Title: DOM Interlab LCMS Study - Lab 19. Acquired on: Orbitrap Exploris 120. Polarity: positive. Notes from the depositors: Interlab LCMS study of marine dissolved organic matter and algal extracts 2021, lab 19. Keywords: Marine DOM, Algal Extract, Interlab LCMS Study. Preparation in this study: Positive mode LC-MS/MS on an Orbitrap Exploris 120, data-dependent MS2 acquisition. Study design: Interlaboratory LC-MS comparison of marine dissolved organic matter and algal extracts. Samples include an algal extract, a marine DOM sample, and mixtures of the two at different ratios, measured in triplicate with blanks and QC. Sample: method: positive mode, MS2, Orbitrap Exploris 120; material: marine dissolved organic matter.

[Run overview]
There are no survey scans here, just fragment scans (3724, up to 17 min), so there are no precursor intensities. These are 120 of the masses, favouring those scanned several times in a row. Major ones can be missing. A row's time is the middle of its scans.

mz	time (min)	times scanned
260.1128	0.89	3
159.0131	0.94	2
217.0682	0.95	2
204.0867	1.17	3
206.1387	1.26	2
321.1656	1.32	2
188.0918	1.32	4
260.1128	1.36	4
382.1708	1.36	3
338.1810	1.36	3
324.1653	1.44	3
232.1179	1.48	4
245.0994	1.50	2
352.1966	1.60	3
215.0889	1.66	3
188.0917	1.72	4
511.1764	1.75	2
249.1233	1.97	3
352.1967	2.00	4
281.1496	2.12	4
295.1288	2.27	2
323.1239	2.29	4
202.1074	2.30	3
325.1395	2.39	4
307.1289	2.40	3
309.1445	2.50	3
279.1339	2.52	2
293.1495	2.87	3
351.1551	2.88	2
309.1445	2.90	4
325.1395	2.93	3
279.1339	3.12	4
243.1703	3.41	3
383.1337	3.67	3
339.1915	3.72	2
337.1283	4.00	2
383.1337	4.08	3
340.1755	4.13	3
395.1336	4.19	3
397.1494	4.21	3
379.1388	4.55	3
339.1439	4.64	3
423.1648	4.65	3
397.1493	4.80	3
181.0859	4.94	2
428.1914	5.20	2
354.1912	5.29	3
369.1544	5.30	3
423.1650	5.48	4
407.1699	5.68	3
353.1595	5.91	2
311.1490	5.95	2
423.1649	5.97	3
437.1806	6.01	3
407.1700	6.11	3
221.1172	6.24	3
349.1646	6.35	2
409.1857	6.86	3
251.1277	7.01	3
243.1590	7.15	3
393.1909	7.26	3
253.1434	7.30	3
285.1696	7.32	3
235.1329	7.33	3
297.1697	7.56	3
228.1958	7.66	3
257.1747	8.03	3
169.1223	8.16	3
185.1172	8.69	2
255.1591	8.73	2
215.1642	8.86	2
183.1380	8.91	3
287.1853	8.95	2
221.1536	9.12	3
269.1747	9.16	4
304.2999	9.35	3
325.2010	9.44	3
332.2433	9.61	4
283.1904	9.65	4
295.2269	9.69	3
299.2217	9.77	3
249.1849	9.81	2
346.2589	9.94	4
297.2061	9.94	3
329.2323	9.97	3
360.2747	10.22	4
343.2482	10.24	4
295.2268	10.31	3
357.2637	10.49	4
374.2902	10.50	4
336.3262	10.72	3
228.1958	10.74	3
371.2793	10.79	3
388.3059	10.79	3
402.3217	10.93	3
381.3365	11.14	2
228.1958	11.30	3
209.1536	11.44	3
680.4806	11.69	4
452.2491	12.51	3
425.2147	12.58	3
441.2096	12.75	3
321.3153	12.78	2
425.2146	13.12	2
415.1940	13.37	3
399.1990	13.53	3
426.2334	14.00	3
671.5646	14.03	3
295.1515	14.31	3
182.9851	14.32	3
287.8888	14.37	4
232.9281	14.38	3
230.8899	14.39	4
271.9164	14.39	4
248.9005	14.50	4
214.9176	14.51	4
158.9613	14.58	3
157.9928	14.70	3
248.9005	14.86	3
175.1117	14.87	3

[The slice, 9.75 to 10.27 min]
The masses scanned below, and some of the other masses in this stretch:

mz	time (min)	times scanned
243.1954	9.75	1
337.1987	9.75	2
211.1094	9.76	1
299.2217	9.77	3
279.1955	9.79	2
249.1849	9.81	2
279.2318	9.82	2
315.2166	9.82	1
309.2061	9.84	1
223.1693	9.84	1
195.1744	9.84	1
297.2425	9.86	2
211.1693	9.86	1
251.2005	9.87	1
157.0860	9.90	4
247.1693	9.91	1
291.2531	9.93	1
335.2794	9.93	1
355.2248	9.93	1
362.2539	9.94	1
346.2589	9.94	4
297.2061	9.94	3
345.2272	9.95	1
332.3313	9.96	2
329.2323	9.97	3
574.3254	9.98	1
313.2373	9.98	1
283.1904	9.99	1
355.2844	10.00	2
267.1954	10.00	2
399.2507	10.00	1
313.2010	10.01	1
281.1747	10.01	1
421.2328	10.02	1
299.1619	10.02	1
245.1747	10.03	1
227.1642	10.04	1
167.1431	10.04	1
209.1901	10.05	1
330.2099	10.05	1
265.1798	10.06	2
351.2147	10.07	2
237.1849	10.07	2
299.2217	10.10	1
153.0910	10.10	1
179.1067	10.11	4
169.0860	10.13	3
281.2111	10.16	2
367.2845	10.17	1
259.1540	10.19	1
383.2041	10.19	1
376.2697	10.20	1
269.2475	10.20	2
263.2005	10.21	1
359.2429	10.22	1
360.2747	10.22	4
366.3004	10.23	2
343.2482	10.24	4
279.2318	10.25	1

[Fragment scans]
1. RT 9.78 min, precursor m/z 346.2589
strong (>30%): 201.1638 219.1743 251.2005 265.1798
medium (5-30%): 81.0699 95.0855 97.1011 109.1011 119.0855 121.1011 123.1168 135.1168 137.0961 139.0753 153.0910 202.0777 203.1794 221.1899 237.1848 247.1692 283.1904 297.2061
Fragment formulas: 265.1798 C16H25O3+, 251.2005 C16H27O2+, 219.1743 C15H23O+, 201.1638 C15H21+, 109.1011 C8H13+, 95.0855 C7H11+. Composition C18H36NO5+; not identified further.

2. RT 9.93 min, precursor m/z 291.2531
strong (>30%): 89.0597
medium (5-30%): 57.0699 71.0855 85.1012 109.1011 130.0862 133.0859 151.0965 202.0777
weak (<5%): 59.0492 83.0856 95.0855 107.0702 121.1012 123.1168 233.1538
Fragment formulas: 151.0965 C6H15O4+, 85.1012 C6H13+, 71.0855 C5H11+. Tentatively 2-[2-(2-decoxyethoxy)ethoxy]ethanol, CCCCCCCCCCOCCOCCOCCO or a related isomer (C16H34O4, [M+H]+). Likely class: Organooxygen compounds.

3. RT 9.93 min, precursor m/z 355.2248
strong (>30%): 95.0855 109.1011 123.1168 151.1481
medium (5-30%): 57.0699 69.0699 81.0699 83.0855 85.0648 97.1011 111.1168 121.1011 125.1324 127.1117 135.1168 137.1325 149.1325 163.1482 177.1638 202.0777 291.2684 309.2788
Fragments: 151.1481 C11H19+, 123.1168 C9H15+, 109.1011 C8H13+, 95.0855 C7H11+, 83.0855 C6H11+, 69.0699 C5H9+. C16H36O6P+; most likely C16H35O6P as [M+H]+. No structure assigned.
Ranked candidates for C16H35O6P [M+H]+: CCCCOCCOP(=O)(OCCCC)OCCOCCCC (in silico), p=0.21; none of these, p=0.79

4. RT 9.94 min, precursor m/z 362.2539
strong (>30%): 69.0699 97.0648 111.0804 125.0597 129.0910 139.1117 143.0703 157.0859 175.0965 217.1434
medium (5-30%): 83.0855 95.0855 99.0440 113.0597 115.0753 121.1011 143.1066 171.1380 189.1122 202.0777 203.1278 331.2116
Peaks explained: 175.0965 C8H15O4+, 143.0703 C7H11O3+, 125.0597 C7H9O2+, 111.0804 C7H11O+. C18H36NO6+; most likely C18H32O6 as [M+NH4]+. No structure assigned.

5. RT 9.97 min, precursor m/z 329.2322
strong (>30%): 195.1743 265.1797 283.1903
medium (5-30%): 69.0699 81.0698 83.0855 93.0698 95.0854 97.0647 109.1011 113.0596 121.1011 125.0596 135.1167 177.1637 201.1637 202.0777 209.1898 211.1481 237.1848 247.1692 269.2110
Assigned ions: 283.1903 C16H27O4+, 265.1797 C16H25O3+, 247.1692 C16H23O2+, 237.1848 C15H25O2+, 195.1743 C13H23O+, 113.0596 C6H9O2+. C18H33O5+; most likely C18H32O5 as [M+H]+. No structure assigned.

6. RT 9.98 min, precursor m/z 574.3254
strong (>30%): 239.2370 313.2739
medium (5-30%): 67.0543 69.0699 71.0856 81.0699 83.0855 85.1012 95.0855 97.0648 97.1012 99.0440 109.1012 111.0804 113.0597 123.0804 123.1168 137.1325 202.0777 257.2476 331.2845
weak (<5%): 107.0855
Fragments: 313.2739 C19H37O3+, 239.2370 C16H31O+, 95.0855 C7H11+. Tentatively the lipid SQMG 16:0 (C25H48O11S, [M+NH4]+).

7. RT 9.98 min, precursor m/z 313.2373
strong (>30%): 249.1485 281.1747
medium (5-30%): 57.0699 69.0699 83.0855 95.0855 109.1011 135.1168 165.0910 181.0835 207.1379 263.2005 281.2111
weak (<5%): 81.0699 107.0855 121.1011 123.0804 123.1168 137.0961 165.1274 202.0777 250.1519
Composition C18H33O4+; not identified further. This ion alone may not settle the call. Some main peaks are unassigned, so the spectrum may be mixed.

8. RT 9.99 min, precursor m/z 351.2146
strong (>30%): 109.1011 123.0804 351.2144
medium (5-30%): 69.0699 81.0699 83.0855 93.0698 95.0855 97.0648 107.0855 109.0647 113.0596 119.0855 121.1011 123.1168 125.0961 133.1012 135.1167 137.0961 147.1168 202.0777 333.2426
C18H32NaO5+; most likely C18H32O5 as [M+Na]+. No structure assigned. This ion alone may not settle the call.

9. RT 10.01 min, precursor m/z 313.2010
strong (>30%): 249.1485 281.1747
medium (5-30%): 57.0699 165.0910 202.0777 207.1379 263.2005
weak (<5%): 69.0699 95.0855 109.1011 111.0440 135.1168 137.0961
Fragment formulas: 281.1747 C16H25O4+, 249.1485 C15H21O3+, 207.1379 C13H19O2+. C17H29O5+; most likely C17H28O5 as [M+H]+. No structure assigned.

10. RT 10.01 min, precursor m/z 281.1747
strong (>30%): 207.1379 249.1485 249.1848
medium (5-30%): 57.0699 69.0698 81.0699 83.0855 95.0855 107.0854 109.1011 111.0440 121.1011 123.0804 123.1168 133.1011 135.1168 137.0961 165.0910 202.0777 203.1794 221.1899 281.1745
Assigned ions: 249.1485 C15H21O3+, 207.1379 C13H19O2+, 57.0699 C4H9+. C16H25O4+; most likely C16H24O4 as [M+H]+. No structure assigned.

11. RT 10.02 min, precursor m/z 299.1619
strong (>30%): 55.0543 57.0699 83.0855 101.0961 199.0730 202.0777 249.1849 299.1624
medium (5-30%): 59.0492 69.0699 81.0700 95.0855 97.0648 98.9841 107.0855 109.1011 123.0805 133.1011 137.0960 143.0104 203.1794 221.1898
Assigned product ions: 199.0730 C6H16O5P+, 101.0961 C6H13O+, 57.0699 C4H9+. [M+H]+ of C12H27O6P; best candidate, uncertain: Bis(2-butoxyethyl) hydrogen phosphate, CCCCOCCOP(=O)(O)OCCOCCCC.
Ranked candidates for C12H27O6P [M+H]+: Bis(2-butoxyethyl) hydrogen phosphate, CCCCOCCOP(=O)(O)OCCOCCCC, p=0.68; bis[2-(2-methylpropoxy)ethyl] hydrogen phosphate, CC(C)COCCOP(=O)(O)OCCOCC(C)C, p=0.03; none of these, p=0.29

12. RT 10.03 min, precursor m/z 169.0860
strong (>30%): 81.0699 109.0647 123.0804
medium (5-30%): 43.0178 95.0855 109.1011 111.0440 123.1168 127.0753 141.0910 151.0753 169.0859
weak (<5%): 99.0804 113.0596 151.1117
Peaks explained: 111.0440 C6H7O2+, 109.0647 C7H9O+, 81.0699 C6H9+. C9H13O3+; most likely C9H12O3 as [M+H]+. No structure assigned.
Ranked candidates for C9H12O3 [M+H]+: 3-methyl-2-(3-oxobutyl)-2H-furan-5-one, CC(=O)CCC1OC(=O)C=C1C, p=0.27; 3,5-dimethyl-5-(2-oxopropyl)furan-2-one, CC(=O)CC1(C)C=C(C)C(=O)O1, p=0.14; CC(=O)CCC1=C(C)COC1=O (in silico), p=0.05; none of these, p=0.54

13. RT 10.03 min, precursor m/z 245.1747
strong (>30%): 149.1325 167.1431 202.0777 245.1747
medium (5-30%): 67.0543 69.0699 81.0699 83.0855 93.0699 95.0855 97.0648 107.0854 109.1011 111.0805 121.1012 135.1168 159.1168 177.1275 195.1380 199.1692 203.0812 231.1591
Fragments: 167.1431 C11H19O+, 159.1168 C12H15+, 149.1325 C11H17+, 83.0855 C6H11+. C13H25O4+; most likely C13H24O4 as [M+H]+. No structure assigned.
Ranked candidates for C13H24O4 [M+H]+: 12-methoxy-12-oxododecanoic acid, COC(=O)CCCCCCCCCCC(=O)O, p=0.08; Brassylic acid, O=C(O)CCCCCCCCCCCC(=O)O, p=0.03; none of these, p=0.89

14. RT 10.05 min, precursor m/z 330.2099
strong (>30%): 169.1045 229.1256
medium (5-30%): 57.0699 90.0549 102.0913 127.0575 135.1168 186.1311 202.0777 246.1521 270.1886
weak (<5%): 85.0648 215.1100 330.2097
Fragments: 270.1886 C15H28NOS+, 229.1256 C12H21O2S+, 169.1045 C10H17S+, 57.0699 C4H9+. C17H32NO3S+; most likely C17H31NO3S as [M+H]+. No structure assigned.

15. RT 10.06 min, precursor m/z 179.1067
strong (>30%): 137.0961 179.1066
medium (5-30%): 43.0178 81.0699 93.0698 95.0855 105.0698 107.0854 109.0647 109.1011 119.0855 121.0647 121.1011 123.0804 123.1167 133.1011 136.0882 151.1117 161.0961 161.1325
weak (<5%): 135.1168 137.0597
Assigned ions: 161.0961 C11H13O+, 109.1011 C8H13+, 95.0855 C7H11+, 43.0178 C2H3O+. Composition C11H15O2+; not identified further. Likely class: Organooxygen compounds.

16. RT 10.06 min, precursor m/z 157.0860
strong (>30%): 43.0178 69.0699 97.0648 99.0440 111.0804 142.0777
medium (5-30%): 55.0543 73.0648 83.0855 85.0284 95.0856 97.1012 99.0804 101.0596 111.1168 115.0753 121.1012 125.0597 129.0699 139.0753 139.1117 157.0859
Peaks explained: 97.0648 C6H9O+, 43.0178 C2H3O+. Composition C8H13O3+; not identified further.

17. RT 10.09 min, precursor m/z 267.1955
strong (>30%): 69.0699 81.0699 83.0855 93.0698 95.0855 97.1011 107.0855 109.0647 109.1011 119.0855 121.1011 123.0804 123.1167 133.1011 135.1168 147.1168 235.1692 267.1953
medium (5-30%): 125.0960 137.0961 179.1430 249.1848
Composition C16H27O3+; not identified further.

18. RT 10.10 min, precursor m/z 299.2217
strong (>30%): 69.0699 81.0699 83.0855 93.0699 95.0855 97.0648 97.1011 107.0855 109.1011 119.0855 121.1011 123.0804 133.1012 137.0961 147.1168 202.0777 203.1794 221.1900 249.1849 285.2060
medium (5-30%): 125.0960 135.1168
Assigned product ions: 285.2060 C16H29O4+, 249.1849 C16H25O2+. Tentatively the lipid FA 16:2;O2 methyl ester (C17H30O4, [M+H]+).

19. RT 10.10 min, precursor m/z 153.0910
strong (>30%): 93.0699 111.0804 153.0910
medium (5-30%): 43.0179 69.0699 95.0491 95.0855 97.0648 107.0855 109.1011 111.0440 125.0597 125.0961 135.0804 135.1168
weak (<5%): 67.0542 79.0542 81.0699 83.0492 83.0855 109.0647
Peaks explained: 111.0804 C7H11O+, 93.0699 C7H9+. Composition C9H13O2+; not identified further.

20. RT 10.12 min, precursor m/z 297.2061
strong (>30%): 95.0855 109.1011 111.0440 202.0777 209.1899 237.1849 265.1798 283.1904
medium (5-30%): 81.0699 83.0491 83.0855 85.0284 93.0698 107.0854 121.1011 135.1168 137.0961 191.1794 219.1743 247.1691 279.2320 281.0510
Peaks explained: 283.1904 C16H27O4+, 265.1798 C16H25O3+, 209.1899 C14H25O+, 111.0440 C6H7O2+. Composition C17H29O4+; not identified further.

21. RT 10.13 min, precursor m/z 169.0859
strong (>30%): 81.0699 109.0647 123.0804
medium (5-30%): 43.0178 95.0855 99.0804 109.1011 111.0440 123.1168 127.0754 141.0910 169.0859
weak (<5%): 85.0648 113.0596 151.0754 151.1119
Fragment formulas: 111.0440 C6H7O2+, 109.0647 C7H9O+, 81.0699 C6H9+, 43.0178 C2H3O+. Composition C9H13O3+; not identified further.

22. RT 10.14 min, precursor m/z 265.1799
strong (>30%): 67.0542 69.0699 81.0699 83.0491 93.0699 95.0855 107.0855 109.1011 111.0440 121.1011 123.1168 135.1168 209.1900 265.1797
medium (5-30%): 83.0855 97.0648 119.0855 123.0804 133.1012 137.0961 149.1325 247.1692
Assigned ions: 111.0440 C6H7O2+, 95.0855 C7H11+. Level 3: related to the [M+H]+ ion of b-Caryophyllene oxide, C=C1CCC2OC2(C)CCC2C1CC2(C)C, with +CO2 (+43.9898 Da). 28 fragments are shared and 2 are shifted. So [M+H]+ of C16H24O3. Treat the relationship as a lead only.

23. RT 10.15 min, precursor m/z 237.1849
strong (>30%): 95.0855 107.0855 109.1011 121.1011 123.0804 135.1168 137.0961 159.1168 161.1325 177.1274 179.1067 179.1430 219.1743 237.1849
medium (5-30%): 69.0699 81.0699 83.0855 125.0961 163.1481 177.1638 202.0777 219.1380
Assigned product ions: 179.1067 C11H15O2+, 109.1011 C8H13+, 95.0855 C7H11+. Composition C15H25O2+; not identified further. Likely class: Prenol lipids.

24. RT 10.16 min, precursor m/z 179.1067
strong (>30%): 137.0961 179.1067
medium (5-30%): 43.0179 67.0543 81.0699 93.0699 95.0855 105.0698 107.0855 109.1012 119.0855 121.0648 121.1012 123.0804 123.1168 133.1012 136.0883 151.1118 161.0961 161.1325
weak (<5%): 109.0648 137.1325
Fragment formulas: 161.0961 C11H13O+, 133.1012 C10H13+, 119.0855 C9H11+, 109.1012 C8H13+, 95.0855 C7H11+, 43.0179 C2H3O+. Composition C11H15O2+; not identified further. Likely class: Organooxygen compounds.

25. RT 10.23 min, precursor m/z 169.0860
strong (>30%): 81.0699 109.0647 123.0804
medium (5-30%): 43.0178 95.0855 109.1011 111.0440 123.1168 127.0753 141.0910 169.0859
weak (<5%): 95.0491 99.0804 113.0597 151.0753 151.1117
Fragment formulas: 111.0440 C6H7O2+, 109.0647 C7H9O+, 81.0699 C6H9+, 43.0178 C2H3O+. Composition C9H13O3+; not identified further.

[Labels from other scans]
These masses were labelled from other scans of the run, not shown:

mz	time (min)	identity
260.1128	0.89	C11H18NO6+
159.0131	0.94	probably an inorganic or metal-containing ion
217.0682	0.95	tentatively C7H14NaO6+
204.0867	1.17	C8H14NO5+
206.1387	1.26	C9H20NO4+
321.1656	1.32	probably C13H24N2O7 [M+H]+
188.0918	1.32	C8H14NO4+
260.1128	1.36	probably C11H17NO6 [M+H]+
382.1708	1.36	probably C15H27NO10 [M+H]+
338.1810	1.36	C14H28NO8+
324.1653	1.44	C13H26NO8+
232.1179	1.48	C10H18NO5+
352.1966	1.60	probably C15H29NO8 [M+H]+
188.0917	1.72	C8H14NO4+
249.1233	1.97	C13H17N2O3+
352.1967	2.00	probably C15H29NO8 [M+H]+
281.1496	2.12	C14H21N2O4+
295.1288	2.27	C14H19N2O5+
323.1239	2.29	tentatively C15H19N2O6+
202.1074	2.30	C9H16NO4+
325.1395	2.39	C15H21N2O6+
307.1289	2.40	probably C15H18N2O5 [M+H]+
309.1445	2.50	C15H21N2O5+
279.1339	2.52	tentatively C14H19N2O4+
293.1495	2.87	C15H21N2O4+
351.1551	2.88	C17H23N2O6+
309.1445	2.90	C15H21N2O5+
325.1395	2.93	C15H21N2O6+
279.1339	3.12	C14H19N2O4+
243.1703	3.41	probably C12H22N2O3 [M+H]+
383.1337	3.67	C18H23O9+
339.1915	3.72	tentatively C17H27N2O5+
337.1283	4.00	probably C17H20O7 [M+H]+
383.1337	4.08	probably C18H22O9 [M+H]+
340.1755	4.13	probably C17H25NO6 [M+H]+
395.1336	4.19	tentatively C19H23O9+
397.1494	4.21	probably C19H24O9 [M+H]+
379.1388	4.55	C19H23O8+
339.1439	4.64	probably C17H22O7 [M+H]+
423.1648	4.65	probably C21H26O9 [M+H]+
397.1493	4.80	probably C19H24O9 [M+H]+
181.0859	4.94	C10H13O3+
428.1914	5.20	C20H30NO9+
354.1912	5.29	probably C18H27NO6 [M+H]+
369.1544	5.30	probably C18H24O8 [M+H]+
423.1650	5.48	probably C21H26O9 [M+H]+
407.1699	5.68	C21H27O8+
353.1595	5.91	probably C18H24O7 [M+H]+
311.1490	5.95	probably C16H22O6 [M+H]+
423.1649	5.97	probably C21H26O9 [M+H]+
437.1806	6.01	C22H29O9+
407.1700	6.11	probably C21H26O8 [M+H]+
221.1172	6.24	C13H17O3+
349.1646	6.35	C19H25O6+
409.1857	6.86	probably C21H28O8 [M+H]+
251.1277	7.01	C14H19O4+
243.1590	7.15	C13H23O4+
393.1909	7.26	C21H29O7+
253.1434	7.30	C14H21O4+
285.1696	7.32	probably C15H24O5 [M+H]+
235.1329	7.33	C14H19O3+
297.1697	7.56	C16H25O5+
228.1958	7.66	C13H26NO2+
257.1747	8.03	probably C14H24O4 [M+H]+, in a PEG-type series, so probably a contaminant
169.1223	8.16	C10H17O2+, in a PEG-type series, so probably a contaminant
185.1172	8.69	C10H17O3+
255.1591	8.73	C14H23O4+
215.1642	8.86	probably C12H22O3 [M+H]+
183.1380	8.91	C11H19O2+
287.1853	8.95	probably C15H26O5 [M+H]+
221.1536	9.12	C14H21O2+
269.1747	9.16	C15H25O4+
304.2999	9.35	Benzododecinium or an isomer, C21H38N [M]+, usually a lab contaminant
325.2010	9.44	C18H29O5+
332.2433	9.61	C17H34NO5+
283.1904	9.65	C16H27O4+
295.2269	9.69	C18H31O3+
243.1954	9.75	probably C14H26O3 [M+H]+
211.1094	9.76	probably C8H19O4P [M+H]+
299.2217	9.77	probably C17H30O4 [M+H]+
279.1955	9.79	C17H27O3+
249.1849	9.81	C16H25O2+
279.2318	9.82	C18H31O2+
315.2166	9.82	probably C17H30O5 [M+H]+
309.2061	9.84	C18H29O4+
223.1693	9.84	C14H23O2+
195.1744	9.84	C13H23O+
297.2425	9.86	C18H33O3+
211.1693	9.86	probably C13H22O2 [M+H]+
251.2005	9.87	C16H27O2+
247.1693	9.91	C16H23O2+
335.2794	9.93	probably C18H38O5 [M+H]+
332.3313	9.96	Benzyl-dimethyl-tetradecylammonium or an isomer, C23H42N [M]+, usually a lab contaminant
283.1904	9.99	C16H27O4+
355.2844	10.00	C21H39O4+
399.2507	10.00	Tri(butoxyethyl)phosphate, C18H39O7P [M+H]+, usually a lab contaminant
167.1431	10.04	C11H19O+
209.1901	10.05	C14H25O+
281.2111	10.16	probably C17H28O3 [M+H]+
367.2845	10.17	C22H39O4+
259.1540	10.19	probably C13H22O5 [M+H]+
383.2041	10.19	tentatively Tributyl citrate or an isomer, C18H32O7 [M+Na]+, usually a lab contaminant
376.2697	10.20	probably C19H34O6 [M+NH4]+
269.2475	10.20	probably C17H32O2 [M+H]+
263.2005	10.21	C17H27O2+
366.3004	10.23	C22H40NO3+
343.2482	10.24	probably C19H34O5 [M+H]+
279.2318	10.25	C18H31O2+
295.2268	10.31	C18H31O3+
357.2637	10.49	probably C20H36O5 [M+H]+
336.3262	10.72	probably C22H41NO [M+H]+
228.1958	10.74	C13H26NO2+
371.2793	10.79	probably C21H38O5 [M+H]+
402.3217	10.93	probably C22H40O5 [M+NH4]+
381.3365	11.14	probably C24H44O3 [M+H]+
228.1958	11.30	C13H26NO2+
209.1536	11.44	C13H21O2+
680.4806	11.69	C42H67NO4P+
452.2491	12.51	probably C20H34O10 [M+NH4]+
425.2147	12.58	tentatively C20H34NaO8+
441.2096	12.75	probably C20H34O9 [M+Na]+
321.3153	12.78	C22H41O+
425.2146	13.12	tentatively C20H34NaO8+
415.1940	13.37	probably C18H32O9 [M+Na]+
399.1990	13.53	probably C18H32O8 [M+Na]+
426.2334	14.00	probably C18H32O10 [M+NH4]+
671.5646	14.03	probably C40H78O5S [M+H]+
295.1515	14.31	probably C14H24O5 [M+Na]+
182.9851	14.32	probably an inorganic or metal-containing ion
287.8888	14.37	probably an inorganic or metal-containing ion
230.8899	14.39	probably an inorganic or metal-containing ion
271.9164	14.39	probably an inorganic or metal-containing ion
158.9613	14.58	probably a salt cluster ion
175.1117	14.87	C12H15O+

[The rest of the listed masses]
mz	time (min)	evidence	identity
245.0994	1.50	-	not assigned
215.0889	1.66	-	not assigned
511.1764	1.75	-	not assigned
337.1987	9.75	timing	probably [M+Na]+ of the molecule that gives 315.2166 (C17H30O5)
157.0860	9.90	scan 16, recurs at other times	C8H13O3+ (perhaps background, or a peak's tail)
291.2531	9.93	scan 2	tentatively 2-[2-(2-decoxyethoxy)ethoxy]ethanol or an isomer, C16H34O4 [M+H]+, usually a lab contaminant
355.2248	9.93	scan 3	probably C16H35O6P [M+H]+
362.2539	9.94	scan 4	probably C18H32O6 [M+NH4]+
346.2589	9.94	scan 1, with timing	probably [M+NH4]+ of the molecule that gives 329.2323 (C18H32O5)
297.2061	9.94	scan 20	C17H29O4+
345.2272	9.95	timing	probably [M+H]+ of the molecule that gives 362.2539 (C18H32O6)
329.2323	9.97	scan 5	probably C18H32O5 [M+H]+
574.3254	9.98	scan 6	tentatively SQMG 16:0, C25H48O11S [M+NH4]+
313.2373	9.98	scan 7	probably C18H33O4+ (the spectrum may be mixed)
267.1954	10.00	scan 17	C16H27O3+
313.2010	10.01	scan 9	probably C17H28O5 [M+H]+
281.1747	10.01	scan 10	probably C16H24O4 [M+H]+
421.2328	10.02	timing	probably [M+Na]+ of the molecule that gives 399.2507 (Tri(butoxyethyl)phosphate), usually a lab contaminant
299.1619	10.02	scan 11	tentatively Bis(2-butoxyethyl) hydrogen phosphate, C12H27O6P [M+H]+, usually a lab contaminant
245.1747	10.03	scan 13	probably C13H24O4 [M+H]+
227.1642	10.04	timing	probably [M+H-H2O]+ of the molecule that gives 245.1747 (C13H24O4)
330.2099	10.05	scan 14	probably C17H31NO3S [M+H]+
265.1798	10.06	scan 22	probably C16H24O3 [M+H]+
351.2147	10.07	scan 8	probably C18H32O5 [M+Na]+
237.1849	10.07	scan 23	C15H25O2+
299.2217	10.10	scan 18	tentatively FA 16:2;O2 methyl ester, C17H30O4 [M+H]+
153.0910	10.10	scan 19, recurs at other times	C9H13O2+ (perhaps background, or a peak's tail)
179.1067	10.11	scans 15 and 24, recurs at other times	C11H15O2+ (perhaps background, or a peak's tail)
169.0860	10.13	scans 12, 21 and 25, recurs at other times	probably C9H12O3 [M+H]+ (perhaps background, or a peak's tail)
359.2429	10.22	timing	probably [M+H]+ of the molecule that gives 376.2697 (C19H34O6)
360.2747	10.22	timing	probably [M+NH4]+ of the molecule that gives 343.2482 (C19H34O5)
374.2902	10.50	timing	probably [M+NH4]+ of the molecule that gives 357.2637 (C20H36O5)
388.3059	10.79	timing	probably [M+NH4]+ of the molecule that gives 371.2793 (C21H38O5)
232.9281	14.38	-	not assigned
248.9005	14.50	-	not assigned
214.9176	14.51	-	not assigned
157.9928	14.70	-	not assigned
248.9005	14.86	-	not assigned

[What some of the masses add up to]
- At 9.82 min, 2 masses probably come from one molecule, C17H30O5: 315.2166 [M+H]+ and 337.1987 [M+Na]+.
- At 9.94 min, 2 masses probably come from one molecule, C18H32O6: 362.2539 [M+NH4]+ and 345.2272 [M+H]+.
- At 9.97 min, 2 masses probably come from one molecule, C18H32O5: 329.2323 [M+H]+ and 346.2589 [M+NH4]+.
- At 10.00 min, 2 masses probably come from one molecule, Tri(butoxyethyl)phosphate (C18H39O7P), usually a lab contaminant: 399.2507 [M+H]+ and 421.2328 [M+Na]+.
- At 10.03 min, 2 masses probably come from one molecule, C13H24O4: 245.1747 [M+H]+ and 227.1642 [M+H-H2O]+.
- At 10.20 min, 2 masses probably come from one molecule, C19H34O6: 376.2697 [M+NH4]+ and 359.2429 [M+H]+.
- At 10.24 min, 2 masses probably come from one molecule, C19H34O5: 343.2482 [M+H]+ and 360.2747 [M+NH4]+.
- At 10.49 min, 2 masses probably come from one molecule, C20H36O5: 357.2637 [M+H]+ and 374.2902 [M+NH4]+.
- At 10.79 min, 2 masses probably come from one molecule, C21H38O5: 371.2793 [M+H]+ and 388.3059 [M+NH4]+.